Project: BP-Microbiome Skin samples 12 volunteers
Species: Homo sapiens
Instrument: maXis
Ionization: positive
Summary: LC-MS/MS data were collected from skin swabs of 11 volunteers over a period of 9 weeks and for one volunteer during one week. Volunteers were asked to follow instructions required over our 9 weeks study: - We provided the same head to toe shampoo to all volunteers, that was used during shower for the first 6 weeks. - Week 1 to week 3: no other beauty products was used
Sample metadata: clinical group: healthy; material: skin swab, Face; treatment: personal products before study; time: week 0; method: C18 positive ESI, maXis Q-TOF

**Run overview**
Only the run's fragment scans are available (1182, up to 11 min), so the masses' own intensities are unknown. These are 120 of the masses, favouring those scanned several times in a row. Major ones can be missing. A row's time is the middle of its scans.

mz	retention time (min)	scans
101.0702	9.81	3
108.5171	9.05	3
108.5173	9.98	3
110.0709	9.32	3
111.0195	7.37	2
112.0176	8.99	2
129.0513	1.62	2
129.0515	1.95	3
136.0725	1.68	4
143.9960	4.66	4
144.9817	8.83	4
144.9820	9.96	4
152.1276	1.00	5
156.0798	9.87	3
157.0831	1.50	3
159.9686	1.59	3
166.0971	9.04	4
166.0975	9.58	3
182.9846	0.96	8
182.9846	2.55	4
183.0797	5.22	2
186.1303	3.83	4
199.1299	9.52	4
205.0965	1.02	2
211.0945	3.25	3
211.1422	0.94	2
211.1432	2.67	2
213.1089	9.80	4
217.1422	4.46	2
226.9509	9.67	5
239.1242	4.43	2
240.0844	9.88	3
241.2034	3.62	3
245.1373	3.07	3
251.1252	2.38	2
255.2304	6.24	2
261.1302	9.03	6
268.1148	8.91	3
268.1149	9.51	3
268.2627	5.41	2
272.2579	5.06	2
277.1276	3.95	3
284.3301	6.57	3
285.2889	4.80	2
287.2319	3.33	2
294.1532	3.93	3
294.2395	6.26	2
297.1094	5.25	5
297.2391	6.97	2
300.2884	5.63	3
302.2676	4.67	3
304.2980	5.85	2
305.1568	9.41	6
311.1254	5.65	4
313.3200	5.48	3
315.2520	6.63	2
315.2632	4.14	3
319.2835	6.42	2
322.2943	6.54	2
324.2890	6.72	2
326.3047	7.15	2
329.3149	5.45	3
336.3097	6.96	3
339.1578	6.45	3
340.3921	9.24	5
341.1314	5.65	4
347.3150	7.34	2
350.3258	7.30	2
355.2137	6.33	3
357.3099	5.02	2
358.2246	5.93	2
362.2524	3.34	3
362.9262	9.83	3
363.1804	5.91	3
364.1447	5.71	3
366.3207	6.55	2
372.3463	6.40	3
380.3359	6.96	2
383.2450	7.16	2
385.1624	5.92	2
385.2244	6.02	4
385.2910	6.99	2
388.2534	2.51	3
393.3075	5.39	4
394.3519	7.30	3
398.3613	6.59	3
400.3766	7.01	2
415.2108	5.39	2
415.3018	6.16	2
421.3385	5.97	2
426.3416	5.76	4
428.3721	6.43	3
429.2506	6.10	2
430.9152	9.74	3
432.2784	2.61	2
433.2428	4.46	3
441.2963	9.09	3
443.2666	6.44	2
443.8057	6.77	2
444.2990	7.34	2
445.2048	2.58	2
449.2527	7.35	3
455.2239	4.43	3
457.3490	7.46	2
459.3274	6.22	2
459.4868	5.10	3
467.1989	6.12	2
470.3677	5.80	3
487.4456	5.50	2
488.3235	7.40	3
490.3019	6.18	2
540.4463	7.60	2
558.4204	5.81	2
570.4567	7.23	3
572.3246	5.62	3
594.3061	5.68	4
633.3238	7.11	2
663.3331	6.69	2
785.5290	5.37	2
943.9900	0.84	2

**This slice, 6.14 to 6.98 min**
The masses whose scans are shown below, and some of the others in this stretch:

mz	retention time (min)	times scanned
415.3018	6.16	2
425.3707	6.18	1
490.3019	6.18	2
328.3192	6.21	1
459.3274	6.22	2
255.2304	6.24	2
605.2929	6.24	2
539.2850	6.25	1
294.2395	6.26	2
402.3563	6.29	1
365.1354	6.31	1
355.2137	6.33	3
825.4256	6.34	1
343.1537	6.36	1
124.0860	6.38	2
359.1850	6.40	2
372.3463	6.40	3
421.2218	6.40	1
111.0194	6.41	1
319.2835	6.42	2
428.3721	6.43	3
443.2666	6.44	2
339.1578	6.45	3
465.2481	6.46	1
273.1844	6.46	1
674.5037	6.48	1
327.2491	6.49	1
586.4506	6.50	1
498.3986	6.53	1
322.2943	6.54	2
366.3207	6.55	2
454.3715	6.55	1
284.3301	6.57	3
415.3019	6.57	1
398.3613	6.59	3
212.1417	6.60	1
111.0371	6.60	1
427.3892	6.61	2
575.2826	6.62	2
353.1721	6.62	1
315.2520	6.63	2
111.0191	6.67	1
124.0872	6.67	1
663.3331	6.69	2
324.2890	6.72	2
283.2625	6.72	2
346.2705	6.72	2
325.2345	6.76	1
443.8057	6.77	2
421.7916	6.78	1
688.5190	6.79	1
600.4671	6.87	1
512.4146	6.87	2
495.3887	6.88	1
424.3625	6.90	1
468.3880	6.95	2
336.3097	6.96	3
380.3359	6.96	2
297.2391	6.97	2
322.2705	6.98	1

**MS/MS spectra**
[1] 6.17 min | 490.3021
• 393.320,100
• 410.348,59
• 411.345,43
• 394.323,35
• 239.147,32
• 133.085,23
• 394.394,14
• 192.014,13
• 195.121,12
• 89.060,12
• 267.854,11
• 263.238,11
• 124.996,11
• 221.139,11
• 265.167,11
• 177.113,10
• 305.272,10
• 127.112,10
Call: Likely formula C21H44O9S ([M+NH4]+, ion C21H48NO9S+). Likely class: Organic sulfuric acids and derivatives. This scan alone may not settle the call.
Possible structures for C21H44O9S [M+NH4]+ (probability): 14% CCCCCCCCCCCOCCOCCOCCOCCOCCOS(=O)(=O)O (in silico) | 86% none of these
Fragment ions: m/z 89.060 C4H9O2+ | m/z 127.112 C8H15O+ | m/z 133.085 C6H13O3+ | m/z 177.113 C8H17O4+ | m/z 221.139 C10H21O5+ | m/z 263.238 C18H31O+ | m/z 393.320 C21H45O6+ (loss of H3NO3S)

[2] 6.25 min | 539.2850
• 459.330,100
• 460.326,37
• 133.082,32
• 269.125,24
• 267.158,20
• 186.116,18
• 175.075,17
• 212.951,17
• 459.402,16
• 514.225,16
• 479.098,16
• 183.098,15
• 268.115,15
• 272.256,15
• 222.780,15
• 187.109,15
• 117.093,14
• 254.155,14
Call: Ion formula probably C23H48NaO10S+. This ion alone may not settle the call.

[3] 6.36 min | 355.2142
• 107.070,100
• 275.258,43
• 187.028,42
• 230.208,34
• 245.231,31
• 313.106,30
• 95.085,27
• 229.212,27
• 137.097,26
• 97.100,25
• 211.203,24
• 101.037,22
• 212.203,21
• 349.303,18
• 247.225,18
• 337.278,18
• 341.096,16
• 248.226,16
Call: [M+H]+ of C16H34O6S; probably 2-(2-dodecoxyethoxy)ethyl hydrogen sulfate, CCCCCCCCCCCCOCCOCCOS(=O)(=O)O or a near isomer. Likely class: Organic sulfuric acids and derivatives. This scan alone may not settle the call.
Fragment ions: m/z 95.085 C7H11+ | m/z 97.100 C7H13+ | m/z 101.037 C8H5+ | m/z 107.070 C4H11O3+ | m/z 187.028 C4H11O6S+ | m/z 247.225 C14H31O3+ | m/z 275.258 C16H35O3+ (loss of SO3)

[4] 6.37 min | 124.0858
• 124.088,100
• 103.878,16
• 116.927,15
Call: Ion formula probably C6H10N3+. This scan alone may not settle the call.

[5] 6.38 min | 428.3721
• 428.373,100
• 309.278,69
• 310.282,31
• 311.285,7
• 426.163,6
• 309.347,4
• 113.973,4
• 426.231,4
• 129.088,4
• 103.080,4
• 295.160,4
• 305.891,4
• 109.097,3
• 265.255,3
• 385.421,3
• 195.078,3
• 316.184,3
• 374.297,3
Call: Ion formula probably C25H50NO4+.
Fragment ions: m/z 309.278 C20H37O2+ | m/z 428.373 C25H50NO4+ (precursor)

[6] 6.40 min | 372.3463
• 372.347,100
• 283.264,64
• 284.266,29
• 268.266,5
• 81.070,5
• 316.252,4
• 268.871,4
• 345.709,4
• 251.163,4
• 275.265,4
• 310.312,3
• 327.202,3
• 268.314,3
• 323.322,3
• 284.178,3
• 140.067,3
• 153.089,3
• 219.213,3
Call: Ion formula probably C22H46NO3+.
Fragment ions: m/z 81.070 C6H9+ | m/z 153.089 C9H13O2+ | m/z 283.264 C18H35O2+ (loss of C4H11NO) | m/z 310.312 C20H40NO+ (loss of C2H6O2) | m/z 372.347 C22H46NO3+ (precursor)

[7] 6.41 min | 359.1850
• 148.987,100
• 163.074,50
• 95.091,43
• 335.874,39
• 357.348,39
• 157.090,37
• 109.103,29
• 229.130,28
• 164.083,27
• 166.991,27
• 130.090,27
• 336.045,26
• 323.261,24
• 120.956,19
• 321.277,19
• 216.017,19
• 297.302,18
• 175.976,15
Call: Ion formula probably C21H27O5+. This scan alone may not settle the call. Much of the strong signal is not assigned to this ion.

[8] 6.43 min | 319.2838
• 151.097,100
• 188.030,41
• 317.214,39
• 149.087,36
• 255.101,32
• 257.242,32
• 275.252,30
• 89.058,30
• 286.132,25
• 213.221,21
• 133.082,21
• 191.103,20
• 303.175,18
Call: Likely formula C18H38O4 ([M+H]+, ion C18H39O4+). Much of the strong signal is not assigned to this ion.

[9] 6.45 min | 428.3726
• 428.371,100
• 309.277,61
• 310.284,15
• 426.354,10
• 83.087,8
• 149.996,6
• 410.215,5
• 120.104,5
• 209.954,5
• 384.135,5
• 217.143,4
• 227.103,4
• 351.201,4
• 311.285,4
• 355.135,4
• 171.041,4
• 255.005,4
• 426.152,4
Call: Ion formula probably C25H50NO4+.
Fragment ions: m/z 217.143 C11H21O4+ | m/z 309.277 C20H37O2+ | m/z 428.371 C25H50NO4+ (precursor)

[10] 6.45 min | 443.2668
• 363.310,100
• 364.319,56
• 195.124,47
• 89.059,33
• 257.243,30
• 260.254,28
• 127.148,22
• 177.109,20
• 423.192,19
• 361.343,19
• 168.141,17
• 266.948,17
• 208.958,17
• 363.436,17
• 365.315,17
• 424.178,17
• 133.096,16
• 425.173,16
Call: Ion formula probably C20H43O8S+. This scan alone may not settle the call. Much of the strong signal is not assigned to this ion.

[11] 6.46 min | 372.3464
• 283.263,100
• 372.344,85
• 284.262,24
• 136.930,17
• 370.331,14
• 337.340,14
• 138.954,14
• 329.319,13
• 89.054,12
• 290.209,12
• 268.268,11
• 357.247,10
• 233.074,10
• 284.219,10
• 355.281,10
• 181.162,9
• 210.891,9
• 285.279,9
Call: Ion formula probably C22H46NO3+. This scan alone may not settle the call.

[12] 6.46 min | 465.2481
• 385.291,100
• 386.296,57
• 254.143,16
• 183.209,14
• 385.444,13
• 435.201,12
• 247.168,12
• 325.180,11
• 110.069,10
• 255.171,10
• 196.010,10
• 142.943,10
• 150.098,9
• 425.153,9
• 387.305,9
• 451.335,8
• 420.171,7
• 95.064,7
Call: Tentatively CCCCCCCCCCCCOCCOCCOCCOCCOS(=O)(=O)O or a related isomer (C20H42O8S, [M+Na]+). Likely class: Organic sulfuric acids and derivatives. This ion alone may not settle the call.
Fragment ions: m/z 183.209 C13H27+ | m/z 325.180 C18H29O3S+ | m/z 385.291 C20H42NaO5+ (loss of SO3) | m/z 435.201 C18H36NaO8S+ (loss of C2H6)

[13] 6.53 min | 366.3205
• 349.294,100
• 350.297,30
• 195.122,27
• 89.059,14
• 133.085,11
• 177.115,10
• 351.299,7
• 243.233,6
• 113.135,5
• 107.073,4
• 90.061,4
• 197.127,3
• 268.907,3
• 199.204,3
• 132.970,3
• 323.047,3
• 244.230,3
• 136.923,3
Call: Likely formula C19H40O5 ([M+NH4]+, ion C19H44NO5+). Likely class: Organooxygen compounds.
Possible structures for C19H40O5 [M+NH4]+ (probability): 16% 2-[2-[2-(2-undecoxyethoxy)ethoxy]ethoxy]ethanol, CCCCCCCCCCCOCCOCCOCCOCCO | 6% 2-[2-[2-[2-(9-methyldecoxy)ethoxy]ethoxy]ethoxy]ethanol, CC(C)CCCCCCCCOCCOCCOCCOCCO | 4% 2-[2-[2-[2-(8-methyldecoxy)ethoxy]ethoxy]ethoxy]ethanol, CCC(C)CCCCCCCOCCOCCOCCOCCO | 74% none of these
Fragment ions: m/z 195.122 C8H19O5+ | m/z 349.294 C19H41O5+ (loss of NH3)

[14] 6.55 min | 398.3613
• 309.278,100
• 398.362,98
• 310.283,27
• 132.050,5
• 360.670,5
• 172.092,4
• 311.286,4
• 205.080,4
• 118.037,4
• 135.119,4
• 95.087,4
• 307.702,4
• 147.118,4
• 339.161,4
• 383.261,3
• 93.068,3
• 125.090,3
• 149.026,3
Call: Ion formula probably C24H48NO3+. This scan alone may not settle the call.
Fragment ions: m/z 309.278 C20H37O2+ (loss of C4H11NO) | m/z 398.362 C24H48NO3+ (precursor)

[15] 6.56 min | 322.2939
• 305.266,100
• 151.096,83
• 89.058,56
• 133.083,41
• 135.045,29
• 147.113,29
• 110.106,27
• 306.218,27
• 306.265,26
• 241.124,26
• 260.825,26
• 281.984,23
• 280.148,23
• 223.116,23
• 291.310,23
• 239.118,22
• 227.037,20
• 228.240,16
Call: Ion formula probably C17H40NO4+. This scan alone may not settle the call. Much of the strong signal is not assigned to this ion.

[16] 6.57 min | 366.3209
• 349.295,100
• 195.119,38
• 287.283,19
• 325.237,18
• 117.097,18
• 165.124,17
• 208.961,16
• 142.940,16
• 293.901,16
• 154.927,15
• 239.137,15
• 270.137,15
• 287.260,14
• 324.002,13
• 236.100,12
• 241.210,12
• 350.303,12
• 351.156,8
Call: The ion is C19H44NO5+. This scan alone may not settle the call.

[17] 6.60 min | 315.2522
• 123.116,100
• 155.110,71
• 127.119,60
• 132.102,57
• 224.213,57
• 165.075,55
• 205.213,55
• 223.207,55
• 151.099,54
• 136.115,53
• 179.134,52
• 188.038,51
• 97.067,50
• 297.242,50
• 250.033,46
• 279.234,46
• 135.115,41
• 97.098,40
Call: Ion formula probably C18H35O4+. Much of the strong signal is not assigned to this ion.

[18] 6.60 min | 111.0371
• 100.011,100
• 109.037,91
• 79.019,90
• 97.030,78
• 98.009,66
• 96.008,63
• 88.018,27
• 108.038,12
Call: No confident formula. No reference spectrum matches.

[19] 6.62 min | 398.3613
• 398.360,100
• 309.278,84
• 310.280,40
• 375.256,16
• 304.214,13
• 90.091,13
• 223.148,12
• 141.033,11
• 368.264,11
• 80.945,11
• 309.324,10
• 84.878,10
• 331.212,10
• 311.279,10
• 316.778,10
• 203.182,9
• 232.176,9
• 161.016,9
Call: Ion formula probably C24H48NO3+. This scan alone may not settle the call.

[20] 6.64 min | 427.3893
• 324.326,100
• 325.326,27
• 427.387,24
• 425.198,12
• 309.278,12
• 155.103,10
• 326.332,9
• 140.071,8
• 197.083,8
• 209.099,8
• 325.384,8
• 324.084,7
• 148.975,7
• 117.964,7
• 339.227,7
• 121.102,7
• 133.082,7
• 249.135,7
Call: Tentatively carboxymethyl-dimethyl-[3-(octadecanoylamino)propyl]azanium, CCCCCCCCCCCCCCCCCC(=O)NCCC[N+](C)(C)CC(=O)[O-] or a related isomer (C25H50N2O3, [M+H]+). This scan alone may not settle the call.
Fragment ions: m/z 121.102 C9H13+ | m/z 140.071 C7H10NO2+ | m/z 309.278 C20H37O2+ | m/z 324.326 C21H42NO+ | m/z 325.384 C23H49+ | m/z 427.387 C25H51N2O3+ (precursor)

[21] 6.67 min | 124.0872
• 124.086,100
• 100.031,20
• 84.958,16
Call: The ion is C6H10N3+. This scan alone may not settle the call.

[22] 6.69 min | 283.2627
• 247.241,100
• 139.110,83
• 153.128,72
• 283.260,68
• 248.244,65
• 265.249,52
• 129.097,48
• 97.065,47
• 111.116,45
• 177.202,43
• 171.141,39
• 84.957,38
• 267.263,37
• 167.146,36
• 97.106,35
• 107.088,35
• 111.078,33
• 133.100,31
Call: The ion is C18H35O2+. Much of the strong signal is not assigned to this ion.

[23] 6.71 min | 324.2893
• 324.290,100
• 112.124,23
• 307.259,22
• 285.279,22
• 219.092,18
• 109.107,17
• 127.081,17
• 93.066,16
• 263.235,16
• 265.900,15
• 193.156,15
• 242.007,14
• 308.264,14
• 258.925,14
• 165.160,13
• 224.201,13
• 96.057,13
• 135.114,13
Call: Ion formula probably C20H38NO2+.

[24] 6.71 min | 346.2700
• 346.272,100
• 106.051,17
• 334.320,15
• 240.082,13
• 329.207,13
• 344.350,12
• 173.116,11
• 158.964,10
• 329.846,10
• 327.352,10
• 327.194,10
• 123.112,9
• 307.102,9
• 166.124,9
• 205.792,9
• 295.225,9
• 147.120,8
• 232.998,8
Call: Ion formula probably C20H37NNaO2+. This ion alone may not settle the call.

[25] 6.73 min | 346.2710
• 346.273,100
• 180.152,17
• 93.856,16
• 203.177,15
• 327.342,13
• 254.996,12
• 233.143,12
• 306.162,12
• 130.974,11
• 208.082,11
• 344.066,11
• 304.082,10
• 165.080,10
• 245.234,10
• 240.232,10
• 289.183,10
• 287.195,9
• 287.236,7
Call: Ion formula probably C20H37NNaO2+. This ion alone may not settle the call.

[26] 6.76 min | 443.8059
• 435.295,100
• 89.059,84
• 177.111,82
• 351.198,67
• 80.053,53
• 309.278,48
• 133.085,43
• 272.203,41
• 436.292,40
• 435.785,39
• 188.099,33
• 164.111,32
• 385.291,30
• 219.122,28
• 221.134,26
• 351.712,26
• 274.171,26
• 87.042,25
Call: Fragments with one fitting formula: 89.059 C4H9O2+. Commonly read as 89.059 (polyethylene glycol unit), though other structures fit. No confident formula. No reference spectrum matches.

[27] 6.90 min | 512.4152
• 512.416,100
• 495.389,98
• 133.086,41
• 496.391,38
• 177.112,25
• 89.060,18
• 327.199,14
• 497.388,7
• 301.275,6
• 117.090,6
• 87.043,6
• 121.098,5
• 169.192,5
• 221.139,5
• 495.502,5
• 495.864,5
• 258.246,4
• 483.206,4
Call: Tentatively Dodecylheptaglycol, CCCCCCCCCCCCOCCOCCOCCOCCOCCOCCOCCO or a related isomer (C26H54O8, [M+NH4]+). Likely class: Organooxygen compounds.
Fragment ions: m/z 87.043 C4H7O2+ | m/z 89.060 C4H9O2+ | m/z 117.090 C6H13O2+ | m/z 133.086 C6H13O3+ | m/z 177.112 C8H17O4+ | m/z 221.139 C10H21O5+ | m/z 327.199 C14H31O8+ | m/z 495.389 C26H55O8+ (loss of NH3) | m/z 512.416 C26H58NO8+ (precursor)

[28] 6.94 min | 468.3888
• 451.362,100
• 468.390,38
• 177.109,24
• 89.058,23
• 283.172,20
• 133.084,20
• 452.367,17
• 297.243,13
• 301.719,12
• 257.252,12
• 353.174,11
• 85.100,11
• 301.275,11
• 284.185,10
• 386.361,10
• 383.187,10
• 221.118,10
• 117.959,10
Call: Ion formula probably C24H54NO7+.

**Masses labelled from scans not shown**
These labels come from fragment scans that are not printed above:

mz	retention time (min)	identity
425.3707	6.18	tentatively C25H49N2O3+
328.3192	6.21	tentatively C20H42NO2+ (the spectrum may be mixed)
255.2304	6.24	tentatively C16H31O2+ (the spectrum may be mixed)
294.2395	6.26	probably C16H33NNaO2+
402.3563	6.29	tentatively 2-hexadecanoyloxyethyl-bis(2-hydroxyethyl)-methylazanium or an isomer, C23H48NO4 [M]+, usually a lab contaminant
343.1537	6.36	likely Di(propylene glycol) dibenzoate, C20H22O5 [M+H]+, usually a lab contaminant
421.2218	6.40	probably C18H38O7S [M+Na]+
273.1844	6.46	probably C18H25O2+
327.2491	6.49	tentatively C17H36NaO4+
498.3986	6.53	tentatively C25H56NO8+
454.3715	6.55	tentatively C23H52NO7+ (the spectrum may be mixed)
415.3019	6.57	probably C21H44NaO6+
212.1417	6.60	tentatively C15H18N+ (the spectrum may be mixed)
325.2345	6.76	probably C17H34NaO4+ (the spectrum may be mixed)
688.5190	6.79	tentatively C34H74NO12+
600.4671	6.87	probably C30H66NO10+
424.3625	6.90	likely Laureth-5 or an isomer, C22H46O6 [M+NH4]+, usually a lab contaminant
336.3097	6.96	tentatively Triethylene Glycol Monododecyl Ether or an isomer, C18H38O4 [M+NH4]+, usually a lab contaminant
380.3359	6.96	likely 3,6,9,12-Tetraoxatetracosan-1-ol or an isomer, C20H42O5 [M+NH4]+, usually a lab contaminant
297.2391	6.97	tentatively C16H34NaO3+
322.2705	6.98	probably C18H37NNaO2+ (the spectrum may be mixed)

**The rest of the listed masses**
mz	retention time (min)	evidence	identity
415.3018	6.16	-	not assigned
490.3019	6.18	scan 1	probably C21H44O9S [M+NH4]+
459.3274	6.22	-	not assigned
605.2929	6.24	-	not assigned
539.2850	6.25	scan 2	tentatively C23H48NaO10S+
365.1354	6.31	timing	probably [M+Na]+ of the molecule that gives 343.1537 (likely Di(propylene glycol) dibenzoate), usually a lab contaminant
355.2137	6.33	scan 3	likely 2-(2-dodecoxyethoxy)ethyl hydrogen sulfate or an isomer, C16H34O6S [M+H]+, usually a lab contaminant
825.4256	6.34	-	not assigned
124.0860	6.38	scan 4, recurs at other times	tentatively C6H10N3+ (perhaps background, or a peak's tail)
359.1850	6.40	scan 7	tentatively C21H27O5+ (the spectrum may be mixed)
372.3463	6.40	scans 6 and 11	tentatively C22H46NO3+
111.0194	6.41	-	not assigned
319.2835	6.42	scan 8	probably C18H38O4 [M+H]+ (the spectrum may be mixed)
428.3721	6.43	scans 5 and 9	tentatively C25H50NO4+
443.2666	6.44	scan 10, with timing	probably [M+H]+ of the molecule that gives 465.2481 (tentatively CCCCCCCCCCCCOCCOCCOCCOCCOS(=O)(=O)O or an isomer), usually a lab contaminant
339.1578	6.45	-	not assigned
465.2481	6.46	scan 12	tentatively CCCCCCCCCCCCOCCOCCOCCOCCOS(=O)(=O)O or an isomer, C20H42O8S [M+Na]+, usually a lab contaminant
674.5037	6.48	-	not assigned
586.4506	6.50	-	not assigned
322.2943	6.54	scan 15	tentatively C17H40NO4+ (the spectrum may be mixed)
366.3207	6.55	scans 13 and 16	probably C19H40O5 [M+NH4]+
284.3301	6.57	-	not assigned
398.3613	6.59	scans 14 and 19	tentatively C24H48NO3+
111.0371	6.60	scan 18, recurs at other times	not assigned (perhaps background, or a peak's tail)
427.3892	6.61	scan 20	tentatively carboxymethyl-dimethyl-[3-(octadecanoylamino)propyl]azanium or an isomer, C25H50N2O3 [M+H]+, usually a lab contaminant
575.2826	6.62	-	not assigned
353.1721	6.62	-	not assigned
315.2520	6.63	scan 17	tentatively C18H35O4+ (the spectrum may be mixed)
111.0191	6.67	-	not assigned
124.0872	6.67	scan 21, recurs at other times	probably C6H10N3+ (perhaps background, or a peak's tail)
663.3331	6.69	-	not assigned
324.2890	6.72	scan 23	tentatively C20H38NO2+
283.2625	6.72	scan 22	probably C18H35O2+ (the spectrum may be mixed)
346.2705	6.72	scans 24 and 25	tentatively C20H37NNaO2+
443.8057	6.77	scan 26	not assigned
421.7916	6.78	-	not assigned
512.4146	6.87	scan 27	tentatively Dodecylheptaglycol or an isomer, C26H54O8 [M+NH4]+, usually a lab contaminant
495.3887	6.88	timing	probably [M+H]+ of the molecule that gives 512.4146 (tentatively Dodecylheptaglycol or an isomer), usually a lab contaminant
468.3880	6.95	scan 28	tentatively C24H54NO7+, in a PEG-type series, so probably a contaminant

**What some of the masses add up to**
- At 6.36 min, 2 masses probably come from one molecule, likely Di(propylene glycol) dibenzoate (C20H22O5), usually a lab contaminant: 343.1537 [M+H]+ and 365.1354 [M+Na]+.
- At 6.46 min, 2 masses probably come from one molecule, tentatively CCCCCCCCCCCCOCCOCCOCCOCCOS(=O)(=O)O or an isomer (C20H42O8S), usually a lab contaminant: 465.2481 [M+Na]+ and 443.2666 [M+H]+.
- At 6.87 min, 2 masses probably come from one molecule, tentatively Dodecylheptaglycol or an isomer (C26H54O8), usually a lab contaminant: 512.4146 [M+NH4]+ and 495.3887 [M+H]+.